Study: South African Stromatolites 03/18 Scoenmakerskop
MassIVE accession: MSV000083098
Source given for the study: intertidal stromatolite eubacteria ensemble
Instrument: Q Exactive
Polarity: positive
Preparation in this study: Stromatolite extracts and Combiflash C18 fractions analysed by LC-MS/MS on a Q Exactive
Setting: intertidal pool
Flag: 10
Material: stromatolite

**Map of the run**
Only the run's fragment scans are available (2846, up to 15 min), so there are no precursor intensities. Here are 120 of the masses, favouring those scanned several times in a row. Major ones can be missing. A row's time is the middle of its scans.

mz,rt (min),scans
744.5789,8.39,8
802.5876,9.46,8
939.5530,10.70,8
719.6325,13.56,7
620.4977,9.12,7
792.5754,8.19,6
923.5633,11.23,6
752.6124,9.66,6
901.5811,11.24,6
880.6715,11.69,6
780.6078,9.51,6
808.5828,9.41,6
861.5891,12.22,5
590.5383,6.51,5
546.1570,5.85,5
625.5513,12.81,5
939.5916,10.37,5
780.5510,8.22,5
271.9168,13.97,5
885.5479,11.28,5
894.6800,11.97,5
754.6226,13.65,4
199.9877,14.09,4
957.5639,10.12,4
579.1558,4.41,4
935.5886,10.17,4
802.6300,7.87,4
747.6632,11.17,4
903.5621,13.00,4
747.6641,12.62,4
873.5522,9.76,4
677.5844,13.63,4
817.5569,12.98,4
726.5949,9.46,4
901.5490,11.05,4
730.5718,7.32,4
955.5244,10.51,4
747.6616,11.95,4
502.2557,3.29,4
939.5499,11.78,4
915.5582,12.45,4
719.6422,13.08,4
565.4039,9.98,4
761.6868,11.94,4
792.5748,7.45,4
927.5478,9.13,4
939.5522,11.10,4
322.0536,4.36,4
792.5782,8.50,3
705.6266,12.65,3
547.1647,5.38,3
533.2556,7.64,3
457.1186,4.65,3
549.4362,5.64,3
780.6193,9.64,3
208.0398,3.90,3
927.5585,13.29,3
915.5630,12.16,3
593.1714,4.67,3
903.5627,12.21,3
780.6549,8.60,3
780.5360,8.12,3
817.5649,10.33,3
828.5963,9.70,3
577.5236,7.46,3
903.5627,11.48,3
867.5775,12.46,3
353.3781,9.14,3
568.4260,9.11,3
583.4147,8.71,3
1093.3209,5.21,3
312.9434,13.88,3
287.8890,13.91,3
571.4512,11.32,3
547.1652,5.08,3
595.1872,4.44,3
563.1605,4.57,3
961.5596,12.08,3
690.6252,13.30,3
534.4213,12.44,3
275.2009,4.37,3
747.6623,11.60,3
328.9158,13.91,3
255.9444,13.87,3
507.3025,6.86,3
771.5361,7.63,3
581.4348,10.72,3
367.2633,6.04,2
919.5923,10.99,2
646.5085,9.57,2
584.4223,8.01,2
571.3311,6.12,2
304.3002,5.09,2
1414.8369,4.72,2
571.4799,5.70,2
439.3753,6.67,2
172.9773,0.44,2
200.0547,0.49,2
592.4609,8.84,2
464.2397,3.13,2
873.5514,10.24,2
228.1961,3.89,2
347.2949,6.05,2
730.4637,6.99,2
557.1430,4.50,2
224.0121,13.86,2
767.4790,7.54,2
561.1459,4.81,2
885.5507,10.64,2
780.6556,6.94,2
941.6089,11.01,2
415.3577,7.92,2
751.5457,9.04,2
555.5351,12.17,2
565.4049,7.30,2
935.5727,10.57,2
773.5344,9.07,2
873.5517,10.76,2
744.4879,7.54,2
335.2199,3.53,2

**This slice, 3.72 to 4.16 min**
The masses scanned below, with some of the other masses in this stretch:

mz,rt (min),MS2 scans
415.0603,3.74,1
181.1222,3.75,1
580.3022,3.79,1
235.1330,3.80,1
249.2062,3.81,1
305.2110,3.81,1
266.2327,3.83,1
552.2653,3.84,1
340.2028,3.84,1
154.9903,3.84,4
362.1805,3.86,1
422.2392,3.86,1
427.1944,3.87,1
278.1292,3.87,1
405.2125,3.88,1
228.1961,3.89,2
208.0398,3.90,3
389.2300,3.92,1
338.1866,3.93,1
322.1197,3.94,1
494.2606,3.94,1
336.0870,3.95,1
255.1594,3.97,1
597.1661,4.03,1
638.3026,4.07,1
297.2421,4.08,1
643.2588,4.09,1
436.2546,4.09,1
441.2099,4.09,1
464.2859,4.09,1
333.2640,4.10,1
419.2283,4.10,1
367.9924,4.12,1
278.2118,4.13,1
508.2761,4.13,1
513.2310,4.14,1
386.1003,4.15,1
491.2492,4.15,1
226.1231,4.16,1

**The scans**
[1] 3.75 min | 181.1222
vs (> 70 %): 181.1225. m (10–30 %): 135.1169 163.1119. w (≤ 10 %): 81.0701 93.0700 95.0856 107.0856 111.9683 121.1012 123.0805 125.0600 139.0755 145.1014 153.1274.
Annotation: Level 2: Dihydroactinidiolide | C11H16O2 | [M+H]+ | CC1(C)CCCC2(C)OC(=O)C=C12. Belongs to Organoheterocyclic compounds / Benzofurans.
Peak formulas, by exact mass:
- 181.1225 = C11H17O2+ precursor
- 163.1119 = C11H15O+ (H2O lost)
- 153.1274 = C10H17O+ (CO lost)
- 145.1014 = C11H13+ (2 H2O lost)
- 139.0755 = C8H11O2+ (C3H6 lost)
- 135.1169 = C10H15+ (CH2O2 lost)
- 125.0600 = C7H9O2+ (C4H8 lost)
- 123.0805 = C8H11O+ (C3H6O lost)
- 121.1012 = C9H13+ (C2H4O2 lost)
- 107.0856 = C8H11+ (C3H6O2 lost)
- 95.0856 = C7H11+ (C4H6O2 lost)
- 93.0700 = C7H9+ (C4H8O2 lost)
- 81.0701 = C6H9+

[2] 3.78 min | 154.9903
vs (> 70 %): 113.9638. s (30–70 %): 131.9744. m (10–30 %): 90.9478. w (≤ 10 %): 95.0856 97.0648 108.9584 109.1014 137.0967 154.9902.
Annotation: Probably not a sample metabolite as such: iron adduct ion, FeC4H7N2O+. (p = 0.92)

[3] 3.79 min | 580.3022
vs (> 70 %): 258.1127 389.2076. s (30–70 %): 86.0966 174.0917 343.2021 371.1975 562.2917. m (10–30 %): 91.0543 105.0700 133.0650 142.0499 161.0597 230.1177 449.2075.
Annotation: Likely formula C32H41N3O7 ([M+H]+, ion C32H42N3O7+). (p = 0.85).
Peak formulas, by exact mass:
- 562.2917 = C32H40N3O6+ (H2O lost)
- 449.2075 = C26H29N2O5+
- 389.2076 = C21H29N2O5+
- 371.1975 = C21H27N2O4+
- 343.2021 = C20H27N2O3+
- 258.1127 = C15H16NO3+
- 230.1177 = C14H16NO2+
- 174.0917 = C11H12NO+
- 161.0597 = C10H9O2+
- 142.0499 = C6H8NO3+
- 133.0650 = C9H9O+
- 105.0700 = C8H9+
- 91.0543 = C7H7+
- 86.0966 = C5H12N+

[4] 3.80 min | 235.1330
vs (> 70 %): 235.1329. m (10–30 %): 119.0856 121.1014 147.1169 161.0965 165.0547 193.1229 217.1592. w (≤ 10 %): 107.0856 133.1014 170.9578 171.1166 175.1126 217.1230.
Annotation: Ion formula C14H19O3+; adduct and structure open. (p = 1.00).
Peak formulas, by exact mass:
- 235.1329 = C14H19O3+ precursor
- 217.1230 = C14H17O2+ (H2O lost)
- 193.1229 = C12H17O2+ (C2H2O lost)
- 175.1126 = C12H15O+ (C2H4O2 lost)
- 171.1166 = C13H15+ (CH2O2 + H2O lost)
- 165.0547 = C9H9O3+ (C5H10 lost)
- 161.0965 = C11H13O+ (C3H6O2 lost)
- 147.1169 = C11H15+ (C3H4O3 lost)
- 133.1014 = C10H13+
- 121.1014 = C9H13+
- 119.0856 = C9H11+
- 107.0856 = C8H11+

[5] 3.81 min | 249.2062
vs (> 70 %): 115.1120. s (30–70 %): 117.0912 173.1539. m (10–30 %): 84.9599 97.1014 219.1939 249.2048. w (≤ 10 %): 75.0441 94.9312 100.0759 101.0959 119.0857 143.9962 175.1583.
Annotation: Likely formula C13H28O4 ([M+H]+, ion C13H29O4+). (p = 0.98). Class: Organooxygen compounds.
Peak formulas, by exact mass:
- 249.2048 = C13H29O4+ precursor
- 173.1539 = C10H21O2+ (C3H8O2 lost)
- 119.0857 = C9H11+
- 117.0912 = C6H13O2+
- 115.1120 = C7H15O+
- 101.0959 = C6H13O+
- 97.1014 = C7H13+
- 75.0441 = C3H7O2+

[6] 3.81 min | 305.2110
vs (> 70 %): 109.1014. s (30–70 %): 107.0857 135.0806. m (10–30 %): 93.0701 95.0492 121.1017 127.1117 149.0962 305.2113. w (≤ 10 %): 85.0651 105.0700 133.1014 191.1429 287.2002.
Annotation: Ion formula C19H29O3+; adduct and structure open. (p = 1.00).
Peak formulas, by exact mass:
- 305.2113 = C19H29O3+ precursor
- 287.2002 = C19H27O2+ (H2O lost)
- 191.1429 = C13H19O+
- 149.0962 = C10H13O+
- 135.0806 = C9H11O+
- 133.1014 = C10H13+
- 127.1117 = C8H15O+
- 121.1017 = C9H13+
- 109.1014 = C8H13+
- 107.0857 = C8H11+
- 105.0700 = C8H9+
- 95.0492 = C6H7O+
- 93.0701 = C7H9+
- 85.0651 = C5H9O+

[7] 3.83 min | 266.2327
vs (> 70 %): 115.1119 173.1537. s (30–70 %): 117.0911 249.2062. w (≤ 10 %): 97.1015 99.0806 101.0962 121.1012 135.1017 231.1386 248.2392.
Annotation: Appears at about the same time as scan 5, and the two masses fit one molecule, C13H28O4, as [M+H]+ there and [M+NH4]+ here. [M+NH4]+ of C13H28O4; best candidate, uncertain: Tri(propylene glycol) butyl ether, CCCCOCC(C)OCC(C)OCC(C)O. (p = 0.58).
Peak formulas, by exact mass:
- 249.2062 = C13H29O4+ (NH3 lost)
- 173.1537 = C10H21O2+
- 117.0911 = C6H13O2+
- 115.1119 = C7H15O+
- 101.0962 = C6H13O+
- 97.1015 = C7H13+
Chance of each structure for C13H28O4 [M+NH4]+:
- Tri(propylene glycol) butyl ether, CCCCOCC(C)OCC(C)OCC(C)O: 0.58
- 3-[3-(3-butoxypropoxy)propoxy]propan-1-ol, CCCCOCCCOCCCOCCCO: 0.08
- something else: 0.34

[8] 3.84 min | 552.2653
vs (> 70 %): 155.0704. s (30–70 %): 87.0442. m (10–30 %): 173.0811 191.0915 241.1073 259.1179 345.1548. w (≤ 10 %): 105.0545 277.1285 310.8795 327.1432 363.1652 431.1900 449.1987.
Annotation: Likely formula C24H38O13 ([M+NH4]+, ion C24H42NO13+). (p = 1.00). Class: Carboxylic acids and derivatives.
Peak formulas, by exact mass:
- 363.1652 = C16H27O9+
- 345.1548 = C16H25O8+
- 277.1285 = C12H21O7+
- 259.1179 = C12H19O6+
- 241.1073 = C12H17O5+
- 191.0915 = C8H15O5+
- 173.0811 = C8H13O4+
- 155.0704 = C8H11O3+
- 105.0545 = C4H9O3+
- 87.0442 = C4H7O2+
Chance of each structure for C24H38O13 [M+NH4]+:
- CC(O)CC(=O)OC(C)CC(=O)OC(C)CC(=O)OC(C)CC(=O)OC(C)CC(=O)OC(C)CC(=O)O: 0.51
- something else: 0.49

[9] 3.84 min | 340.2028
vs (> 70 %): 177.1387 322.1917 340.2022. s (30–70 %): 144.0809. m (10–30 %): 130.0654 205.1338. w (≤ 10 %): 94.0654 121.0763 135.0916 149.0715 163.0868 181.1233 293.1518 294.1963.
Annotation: Likely formula C20H25N3O2 ([M+H]+, ion C20H26N3O2+). (p = 0.87). Class: Indoles and derivatives.
Peak formulas, by exact mass:
- 340.2022 = C20H26N3O2+ precursor
- 322.1917 = C20H24N3O+ (H2O lost)
- 205.1338 = C12H17N2O+
- 177.1387 = C11H17N2+
- 149.0715 = C8H9N2O+
- 144.0809 = C10H10N+
- 130.0654 = C9H8N+
- 121.0763 = C7H9N2+
- 94.0654 = C6H8N+

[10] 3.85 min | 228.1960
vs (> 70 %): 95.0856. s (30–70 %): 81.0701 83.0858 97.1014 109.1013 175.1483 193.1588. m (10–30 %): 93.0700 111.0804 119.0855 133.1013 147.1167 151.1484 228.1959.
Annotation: Ion formula C13H26NO2+; adduct and structure open. (p = 1.00). Class: Fatty Acyls.
Peak formulas, by exact mass:
- 228.1959 = C13H26NO2+ precursor
- 193.1588 = C13H21O+ (H2O + NH3 lost)
- 175.1483 = C13H19+ (2 H2O + NH3 lost)
- 151.1484 = C11H19+ (C2H7NO2 lost)
- 147.1167 = C11H15+
- 133.1013 = C10H13+
- 119.0855 = C9H11+
- 111.0804 = C7H11O+
- 109.1013 = C8H13+
- 97.1014 = C7H13+
- 95.0856 = C7H11+
- 93.0700 = C7H9+
- 83.0858 = C6H11+
- 81.0701 = C6H9+

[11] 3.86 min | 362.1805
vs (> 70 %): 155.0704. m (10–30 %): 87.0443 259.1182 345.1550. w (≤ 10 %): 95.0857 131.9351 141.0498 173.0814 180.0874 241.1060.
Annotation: [M+NH4]+ of C16H24O8; best candidate, uncertain: CC1CC(=O)OC(C)CC(=O)OC(C)CC(=O)OC(C)CC(=O)O1. (p = 0.60).
Peak formulas, by exact mass:
- 345.1550 = C16H25O8+ (NH3 lost)
- 259.1182 = C12H19O6+
- 173.0814 = C8H13O4+
- 155.0704 = C8H11O3+
- 87.0443 = C4H7O2+
Chance of each structure for C16H24O8 [M+NH4]+:
- CC1CC(=O)OC(C)CC(=O)OC(C)CC(=O)OC(C)CC(=O)O1: 0.60
- something else: 0.40

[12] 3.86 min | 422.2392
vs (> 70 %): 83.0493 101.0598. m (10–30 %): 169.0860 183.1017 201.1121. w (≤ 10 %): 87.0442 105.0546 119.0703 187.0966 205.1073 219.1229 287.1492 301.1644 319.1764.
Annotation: Likely formula C19H32O9 ([M+NH4]+, ion C19H36NO9+). (p = 0.98).
Peak formulas, by exact mass:
- 219.1229 = C10H19O5+
- 201.1121 = C10H17O4+
- 187.0966 = C9H15O4+
- 183.1017 = C10H15O3+
- 169.0860 = C9H13O3+
- 119.0703 = C5H11O3+
- 101.0598 = C5H9O2+
- 87.0442 = C4H7O2+
- 83.0493 = C5H7O+

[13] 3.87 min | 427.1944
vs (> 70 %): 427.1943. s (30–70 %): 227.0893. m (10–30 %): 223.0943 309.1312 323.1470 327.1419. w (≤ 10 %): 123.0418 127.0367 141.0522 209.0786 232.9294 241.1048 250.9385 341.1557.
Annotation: Comes out with scan 12, and together they fit one molecule, C19H32O9, as [M+NH4]+ there and [M+Na]+ here. So this ion is probably C19H32NaO9+.
Peak formulas, by exact mass:
- 427.1943 = C19H32NaO9+ precursor
- 327.1419 = C14H24NaO7+
- 323.1470 = C15H24NaO6+
- 309.1312 = C14H22NaO6+
- 241.1048 = C10H18NaO5+
- 227.0893 = C9H16NaO5+
- 223.0943 = C10H16NaO4+
- 209.0786 = C9H14NaO4+
- 141.0522 = C5H10NaO3+
- 127.0367 = C4H8NaO3+
- 123.0418 = C5H8NaO2+

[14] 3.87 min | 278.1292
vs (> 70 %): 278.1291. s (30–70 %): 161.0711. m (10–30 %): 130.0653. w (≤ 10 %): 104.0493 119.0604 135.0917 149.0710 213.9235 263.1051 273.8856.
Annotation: Likely formula C17H15N3O ([M+H]+, ion C17H16N3O+). (p = 0.99).
Peak formulas, by exact mass:
- 278.1291 = C17H16N3O+ precursor
- 161.0711 = C9H9N2O+
- 149.0710 = C8H9N2O+
- 130.0653 = C9H8N+
- 104.0493 = C7H6N+

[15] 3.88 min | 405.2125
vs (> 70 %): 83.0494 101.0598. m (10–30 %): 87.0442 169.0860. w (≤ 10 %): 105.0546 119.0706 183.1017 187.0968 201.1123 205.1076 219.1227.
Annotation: Comes out with scan 12, and the two masses fit one molecule, C19H32O9, as [M+NH4]+ there and [M+H]+ here. The ion is then C19H33O9+.
Peak formulas, by exact mass:
- 201.1123 = C10H17O4+
- 187.0968 = C9H15O4+
- 183.1017 = C10H15O3+
- 169.0860 = C9H13O3+
- 119.0706 = C5H11O3+
- 101.0598 = C5H9O2+
- 87.0442 = C4H7O2+
- 83.0494 = C5H7O+

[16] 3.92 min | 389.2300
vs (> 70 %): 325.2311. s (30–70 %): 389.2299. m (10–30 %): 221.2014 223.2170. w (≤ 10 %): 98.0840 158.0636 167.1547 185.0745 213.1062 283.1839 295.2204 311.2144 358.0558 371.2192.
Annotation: Tentative composition C21H34NaO5+. This ion alone may not settle the call. Some main peaks are unassigned, so the spectrum may be mixed.

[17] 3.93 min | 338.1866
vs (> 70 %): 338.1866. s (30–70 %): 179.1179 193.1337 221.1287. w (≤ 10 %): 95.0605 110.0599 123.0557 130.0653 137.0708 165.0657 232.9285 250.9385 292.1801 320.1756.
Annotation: Likely formula C20H23N3O2 ([M+H]+, ion C20H24N3O2+). (p = 0.97).
Peak formulas, by exact mass:
- 338.1866 = C20H24N3O2+ precursor
- 320.1756 = C20H22N3O+ (H2O lost)
- 292.1801 = C19H22N3+ (CH2O2 lost)
- 221.1287 = C12H17N2O2+
- 193.1337 = C11H17N2O+
- 179.1179 = C10H15N2O+
- 165.0657 = C8H9N2O2+
- 137.0708 = C7H9N2O+
- 130.0653 = C9H8N+
- 110.0599 = C6H8NO+
- 95.0605 = C5H7N2+

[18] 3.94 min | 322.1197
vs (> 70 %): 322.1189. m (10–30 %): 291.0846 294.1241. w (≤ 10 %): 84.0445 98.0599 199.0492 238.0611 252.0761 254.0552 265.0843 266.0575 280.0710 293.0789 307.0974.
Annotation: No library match. Formula: undetermined. Losses from the precursor: CO to 294.1241, C4H8 to 266.0575. Low-mass fragments fit 84.0445 C4H6NO+.

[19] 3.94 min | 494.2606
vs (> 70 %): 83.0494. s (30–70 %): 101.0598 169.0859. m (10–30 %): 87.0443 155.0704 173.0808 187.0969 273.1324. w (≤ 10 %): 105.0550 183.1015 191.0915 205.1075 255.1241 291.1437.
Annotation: Likely formula C22H36O11 ([M+NH4]+, ion C22H40NO11+). (p = 0.99). Class: Carboxylic acids and derivatives.
Peak formulas, by exact mass:
- 291.1437 = C13H23O7+
- 273.1324 = C13H21O6+
- 205.1075 = C9H17O5+
- 191.0915 = C8H15O5+
- 187.0969 = C9H15O4+
- 183.1015 = C10H15O3+
- 173.0808 = C8H13O4+
- 169.0859 = C9H13O3+
- 155.0704 = C8H11O3+
- 105.0550 = C4H9O3+
- 101.0598 = C5H9O2+
- 87.0443 = C4H7O2+
- 83.0494 = C5H7O+

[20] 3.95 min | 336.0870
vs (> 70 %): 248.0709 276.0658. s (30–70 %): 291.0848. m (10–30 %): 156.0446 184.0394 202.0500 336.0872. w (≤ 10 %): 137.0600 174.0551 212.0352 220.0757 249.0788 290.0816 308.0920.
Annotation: Ion formula C19H14NO5+; adduct and structure open. (p = 0.99).
Peak formulas, by exact mass:
- 336.0872 = C19H14NO5+ precursor
- 290.0816 = C18H12NO3+ (CH2O2 lost)
- 276.0658 = C17H10NO3+ (C2H4O2 lost)
- 248.0709 = C16H10NO2+ (C3H4O3 lost)
- 220.0757 = C15H10NO+
- 202.0500 = C11H8NO3+
- 184.0394 = C11H6NO2+
- 174.0551 = C10H8NO2+
- 156.0446 = C10H6NO+

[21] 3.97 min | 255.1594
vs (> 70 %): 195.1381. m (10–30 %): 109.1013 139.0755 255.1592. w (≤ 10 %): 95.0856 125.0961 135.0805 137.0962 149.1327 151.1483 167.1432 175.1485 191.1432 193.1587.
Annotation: Ion formula C14H23O4+; adduct and structure open. (p = 0.99).
Peak formulas, by exact mass:
- 255.1592 = C14H23O4+ precursor
- 195.1381 = C12H19O2+ (C2H4O2 lost)
- 167.1432 = C11H19O+ (C3H4O3 lost)
- 151.1483 = C11H19+
- 149.1327 = C11H17+
- 139.0755 = C8H11O2+
- 137.0962 = C9H13O+
- 109.1013 = C8H13+

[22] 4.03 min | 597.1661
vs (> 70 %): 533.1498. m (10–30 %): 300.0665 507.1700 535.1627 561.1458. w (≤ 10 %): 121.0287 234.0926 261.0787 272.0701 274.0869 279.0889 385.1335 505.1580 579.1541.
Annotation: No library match. Ranked ion formulas (unconfirmed): C36H25N2O7+ 0.70. The first would be C36H24N2O7 as [M+H]+. If C36H25N2O7+: assigned ions: 579.1541 C36H23N2O6+, 561.1458 C36H21N2O5+, 533.1498 C35H21N2O4+, 507.1700 C34H23N2O3+, 385.1335 C27H17N2O+, 300.0665 C19H10NO3+, 274.0869 C18H12NO2+, 272.0701 C18H10NO2+, 234.0926 C16H12NO+, 121.0287 C7H5O2+. Losses from the precursor: 2 H2O to 561.1458, CH2O2 + H2O to 533.1498.

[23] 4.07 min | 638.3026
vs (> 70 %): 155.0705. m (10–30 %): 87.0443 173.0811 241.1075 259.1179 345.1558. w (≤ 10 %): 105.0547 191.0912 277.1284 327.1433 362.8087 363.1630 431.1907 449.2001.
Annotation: Likely formula C28H44O15 ([M+NH4]+, ion C28H48NO15+). (p = 1.00). Class: Carboxylic acids and derivatives.
Peak formulas, by exact mass:
- 345.1558 = C16H25O8+
- 277.1284 = C12H21O7+
- 259.1179 = C12H19O6+
- 241.1075 = C12H17O5+
- 191.0912 = C8H15O5+
- 173.0811 = C8H13O4+
- 155.0705 = C8H11O3+
- 105.0547 = C4H9O3+
- 87.0443 = C4H7O2+
Chance of each structure for C28H44O15 [M+NH4]+:
- CC(O)CC(=O)OC(C)CC(=O)OC(C)CC(=O)OC(C)CC(=O)OC(C)CC(=O)OC(C)CC(=O)OC(C)CC(=O)O: 0.54
- something else: 0.46

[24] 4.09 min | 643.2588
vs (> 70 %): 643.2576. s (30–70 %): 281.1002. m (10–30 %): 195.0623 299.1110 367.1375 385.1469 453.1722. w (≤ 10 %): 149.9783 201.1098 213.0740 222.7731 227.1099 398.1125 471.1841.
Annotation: Elutes with scan 23, and the two masses fit one molecule, C28H44O15, as [M+NH4]+ there and [M+Na]+ here. [M+Na]+ of C28H44O15; best candidate, uncertain: CC(O)CC(=O)OC(C)CC(=O)OC(C)CC(=O)OC(C)CC(=O)OC(C)CC(=O)OC(C)CC(=O)OC(C)CC(=O)O. (p = 0.66). Class: Carboxylic acids and derivatives.
Peak formulas, by exact mass:
- 643.2576 = C28H44NaO15+ precursor
- 471.1841 = C20H32NaO11+
- 453.1722 = C20H30NaO10+
- 385.1469 = C16H26NaO9+
- 299.1110 = C12H20NaO7+
- 281.1002 = C12H18NaO6+
- 213.0740 = C8H14NaO5+
- 201.1098 = C8H18NaO4+
- 195.0623 = C8H12NaO4+
Chance of each structure for C28H44O15 [M+Na]+:
- CC(O)CC(=O)OC(C)CC(=O)OC(C)CC(=O)OC(C)CC(=O)OC(C)CC(=O)OC(C)CC(=O)OC(C)CC(=O)O: 0.66
- something else: 0.34

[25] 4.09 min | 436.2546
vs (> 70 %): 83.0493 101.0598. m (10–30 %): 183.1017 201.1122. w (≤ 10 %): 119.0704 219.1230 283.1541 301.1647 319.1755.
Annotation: Likely formula C20H34O9 ([M+NH4]+, ion C20H38NO9+). (p = 0.99).
Peak formulas, by exact mass:
- 301.1647 = C15H25O6+
- 219.1230 = C10H19O5+
- 201.1122 = C10H17O4+
- 183.1017 = C10H15O3+
- 119.0704 = C5H11O3+
- 101.0598 = C5H9O2+
- 83.0493 = C5H7O+

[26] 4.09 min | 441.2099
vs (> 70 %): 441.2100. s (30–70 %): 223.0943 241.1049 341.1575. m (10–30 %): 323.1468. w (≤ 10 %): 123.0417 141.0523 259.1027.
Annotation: Elutes with scan 25, and together they fit one molecule, C20H34O9, as [M+NH4]+ there and [M+Na]+ here. The ion is then C20H34NaO9+.
Peak formulas, by exact mass:
- 441.2100 = C20H34NaO9+ precursor
- 341.1575 = C15H26NaO7+
- 323.1468 = C15H24NaO6+
- 241.1049 = C10H18NaO5+
- 223.0943 = C10H16NaO4+
- 141.0523 = C5H10NaO3+
- 123.0417 = C5H8NaO2+

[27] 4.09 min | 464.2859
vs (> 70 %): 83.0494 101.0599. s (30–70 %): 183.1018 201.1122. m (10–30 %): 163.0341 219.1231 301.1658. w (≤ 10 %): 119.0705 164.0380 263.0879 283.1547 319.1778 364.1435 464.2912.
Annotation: Likely formula C22H38O9 ([M+NH4]+, ion C22H42NO9+). (p = 0.87).
Peak formulas, by exact mass:
- 464.2912 = C22H42NO9+ precursor
- 301.1658 = C15H25O6+
- 219.1231 = C10H19O5+
- 201.1122 = C10H17O4+
- 183.1018 = C10H15O3+
- 119.0705 = C5H11O3+
- 101.0599 = C5H9O2+
- 83.0494 = C5H7O+

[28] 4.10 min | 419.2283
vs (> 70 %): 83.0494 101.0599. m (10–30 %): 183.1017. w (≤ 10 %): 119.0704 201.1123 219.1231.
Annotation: Elutes with scan 25, and together they fit one molecule, C20H34O9, as [M+NH4]+ there and [M+H]+ here. That would make the ion C20H35O9+.
Peak formulas, by exact mass:
- 201.1123 = C10H17O4+
- 183.1017 = C10H15O3+
- 119.0704 = C5H11O3+
- 101.0599 = C5H9O2+
- 83.0494 = C5H7O+

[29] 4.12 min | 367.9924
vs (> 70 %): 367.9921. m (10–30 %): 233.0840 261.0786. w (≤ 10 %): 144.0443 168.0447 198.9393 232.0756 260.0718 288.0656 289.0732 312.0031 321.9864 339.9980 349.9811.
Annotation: Likely formula C18H10BrNO3 ([M+H]+, ion C18H11BrNO3+). (p = 1.00).
Peak formulas, by exact mass:
- 367.9921 = C18H11BrNO3+ precursor
- 349.9811 = C18H9BrNO2+ (H2O lost)
- 339.9980 = C17H11BrNO2+ (CO lost)
- 321.9864 = C17H9BrNO+ (CH2O2 lost)
- 312.0031 = C16H11BrNO+ (C2O2 lost)
- 289.0732 = C18H11NO3+•
- 288.0656 = C18H10NO3+ (HBr lost)
- 261.0786 = C17H11NO2+•
- 260.0718 = C17H10NO2+
- 233.0840 = C16H11NO+•
- 232.0756 = C16H10NO+
- 198.9393 = C7H4BrO2+
- 168.0447 = C11H6NO+
- 144.0443 = C9H6NO+
Chance of each structure for C18H10BrNO3 [M+H]+:
- 3-[(6-bromo-4-oxochromen-3-yl)methylidene]-1H-indol-2-one, O=C1Nc2ccccc2C1=Cc1coc2ccc(Br)cc2c1=O: 0.18
- 5-bromo-2-(3-hydroxyquinolin-2-yl)indene-1,3-dione, O=C1c2ccc(Br)cc2C(=O)C1c1nc2ccccc2cc1O: 0.12
- C.I. Disperse Yellow 64, O=C1c2ccccc2C(=O)C1c1nc2ccccc2c(Br)c1O: 0.03
- something else: 0.67

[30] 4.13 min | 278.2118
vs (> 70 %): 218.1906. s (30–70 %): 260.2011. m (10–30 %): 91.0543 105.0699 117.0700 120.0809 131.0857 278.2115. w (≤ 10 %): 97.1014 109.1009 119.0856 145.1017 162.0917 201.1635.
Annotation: Likely formula C17H27NO2 ([M+H]+, ion C17H28NO2+). (p = 0.99).
Peak formulas, by exact mass:
- 278.2115 = C17H28NO2+ precursor
- 260.2011 = C17H26NO+ (H2O lost)
- 218.1906 = C15H24N+ (C2H4O2 lost)
- 162.0917 = C10H12NO+
- 145.1017 = C11H13+
- 131.0857 = C10H11+
- 120.0809 = C8H10N+
- 119.0856 = C9H11+
- 117.0700 = C9H9+
- 105.0699 = C8H9+
- 97.1014 = C7H13+
- 91.0543 = C7H7+
Chance of each structure for C17H27NO2 [M+H]+:
- CCCCCCC(O)C(Cc1ccccc1)NC(C)=O (in silico): 0.12
- something else: 0.88

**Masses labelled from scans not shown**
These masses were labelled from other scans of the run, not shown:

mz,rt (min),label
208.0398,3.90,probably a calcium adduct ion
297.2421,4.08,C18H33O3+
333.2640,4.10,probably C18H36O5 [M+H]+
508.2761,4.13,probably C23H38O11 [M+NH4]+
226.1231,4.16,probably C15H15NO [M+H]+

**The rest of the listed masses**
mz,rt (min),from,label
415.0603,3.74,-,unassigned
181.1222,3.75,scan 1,"putatively Dihydroactinidiolide, C11H16O2 [M+H]+"
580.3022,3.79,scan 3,probably C32H41N3O7 [M+H]+
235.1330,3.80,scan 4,C14H19O3+
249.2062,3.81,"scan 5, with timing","probably [M+H]+ of the molecule that gives 266.2327 (tentatively Tri(propylene glycol) butyl ether), usually a lab contaminant"
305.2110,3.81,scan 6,C19H29O3+
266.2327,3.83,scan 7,"tentatively Tri(propylene glycol) butyl ether, C13H28O4 [M+NH4]+, usually a lab contaminant"
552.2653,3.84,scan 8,probably C24H38O13 [M+NH4]+
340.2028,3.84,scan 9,probably C20H25N3O2 [M+H]+
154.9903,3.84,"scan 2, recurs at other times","probably an iron adduct ion (perhaps background, or a peak's tail)"
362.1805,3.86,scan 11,"tentatively CC1CC(=O)OC(C)CC(=O)OC(C)CC(=O)OC(C)CC(=O)O1, C16H24O8 [M+NH4]+"
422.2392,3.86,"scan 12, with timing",probably [M+NH4]+ of the molecule that gives 405.2125 (C19H32O9)
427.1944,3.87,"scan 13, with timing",probably [M+Na]+ of the molecule that gives 405.2125 (C19H32O9)
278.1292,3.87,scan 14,probably C17H15N3O [M+H]+
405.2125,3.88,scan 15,probably C19H32O9 [M+H]+
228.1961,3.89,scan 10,C13H26NO2+
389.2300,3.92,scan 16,tentatively C21H34NaO5+ (the spectrum may be mixed)
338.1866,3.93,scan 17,probably C20H23N3O2 [M+H]+
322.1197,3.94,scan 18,unassigned
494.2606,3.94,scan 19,probably C22H36O11 [M+NH4]+
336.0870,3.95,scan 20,C19H14NO5+
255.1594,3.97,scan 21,C14H23O4+
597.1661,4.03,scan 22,unassigned
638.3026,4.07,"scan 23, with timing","probably [M+NH4]+ of the molecule that gives 643.2588 (C28H44O15), usually a lab contaminant"
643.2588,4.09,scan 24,"tentatively CC(O)CC(=O)OC(C)CC(=O)OC(C)CC(=O)OC(C)CC(=O)OC(C)CC(=O)OC(C)CC(=O)OC(C)CC(=O)O, C28H44O15 [M+Na]+, usually a lab contaminant"
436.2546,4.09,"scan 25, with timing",probably [M+NH4]+ of the molecule that gives 419.2283 (C20H34O9)
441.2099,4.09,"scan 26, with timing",probably [M+Na]+ of the molecule that gives 419.2283 (C20H34O9)
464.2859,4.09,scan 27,probably C22H38O9 [M+NH4]+
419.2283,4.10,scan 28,probably C20H34O9 [M+H]+
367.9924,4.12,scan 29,probably C18H10BrNO3 [M+H]+
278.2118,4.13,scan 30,probably C17H27NO2 [M+H]+
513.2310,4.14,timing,probably [M+Na]+ of the molecule that gives 508.2761 (C23H38O11)
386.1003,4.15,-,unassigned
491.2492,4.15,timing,probably [M+H]+ of the molecule that gives 508.2761 (C23H38O11)

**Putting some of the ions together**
- At 3.83 min, 2 masses probably come from one molecule, tentatively Tri(propylene glycol) butyl ether (C13H28O4), usually a lab contaminant: 266.2327 [M+NH4]+ and 249.2062 [M+H]+.
- At 3.88 min, 3 masses probably come from one molecule, C19H32O9: 405.2125 [M+H]+, 427.1944 [M+Na]+ and 422.2392 [M+NH4]+.
- At 4.09 min, 2 masses probably come from one molecule, tentatively CC(O)CC(=O)OC(C)CC(=O)OC(C)CC(=O)OC(C)CC(=O)OC(C)CC(=O)OC(C)CC(=O)OC(C)CC(=O)O (C28H44O15), usually a lab contaminant: 643.2588 [M+Na]+ and 638.3026 [M+NH4]+.
- At 4.10 min, 3 masses probably come from one molecule, C20H34O9: 419.2283 [M+H]+, 441.2099 [M+Na]+ and 436.2546 [M+NH4]+.
- At 4.13 min, 3 masses probably come from one molecule, C23H38O11: 508.2761 [M+NH4]+, 491.2492 [M+H]+ and 513.2310 [M+Na]+.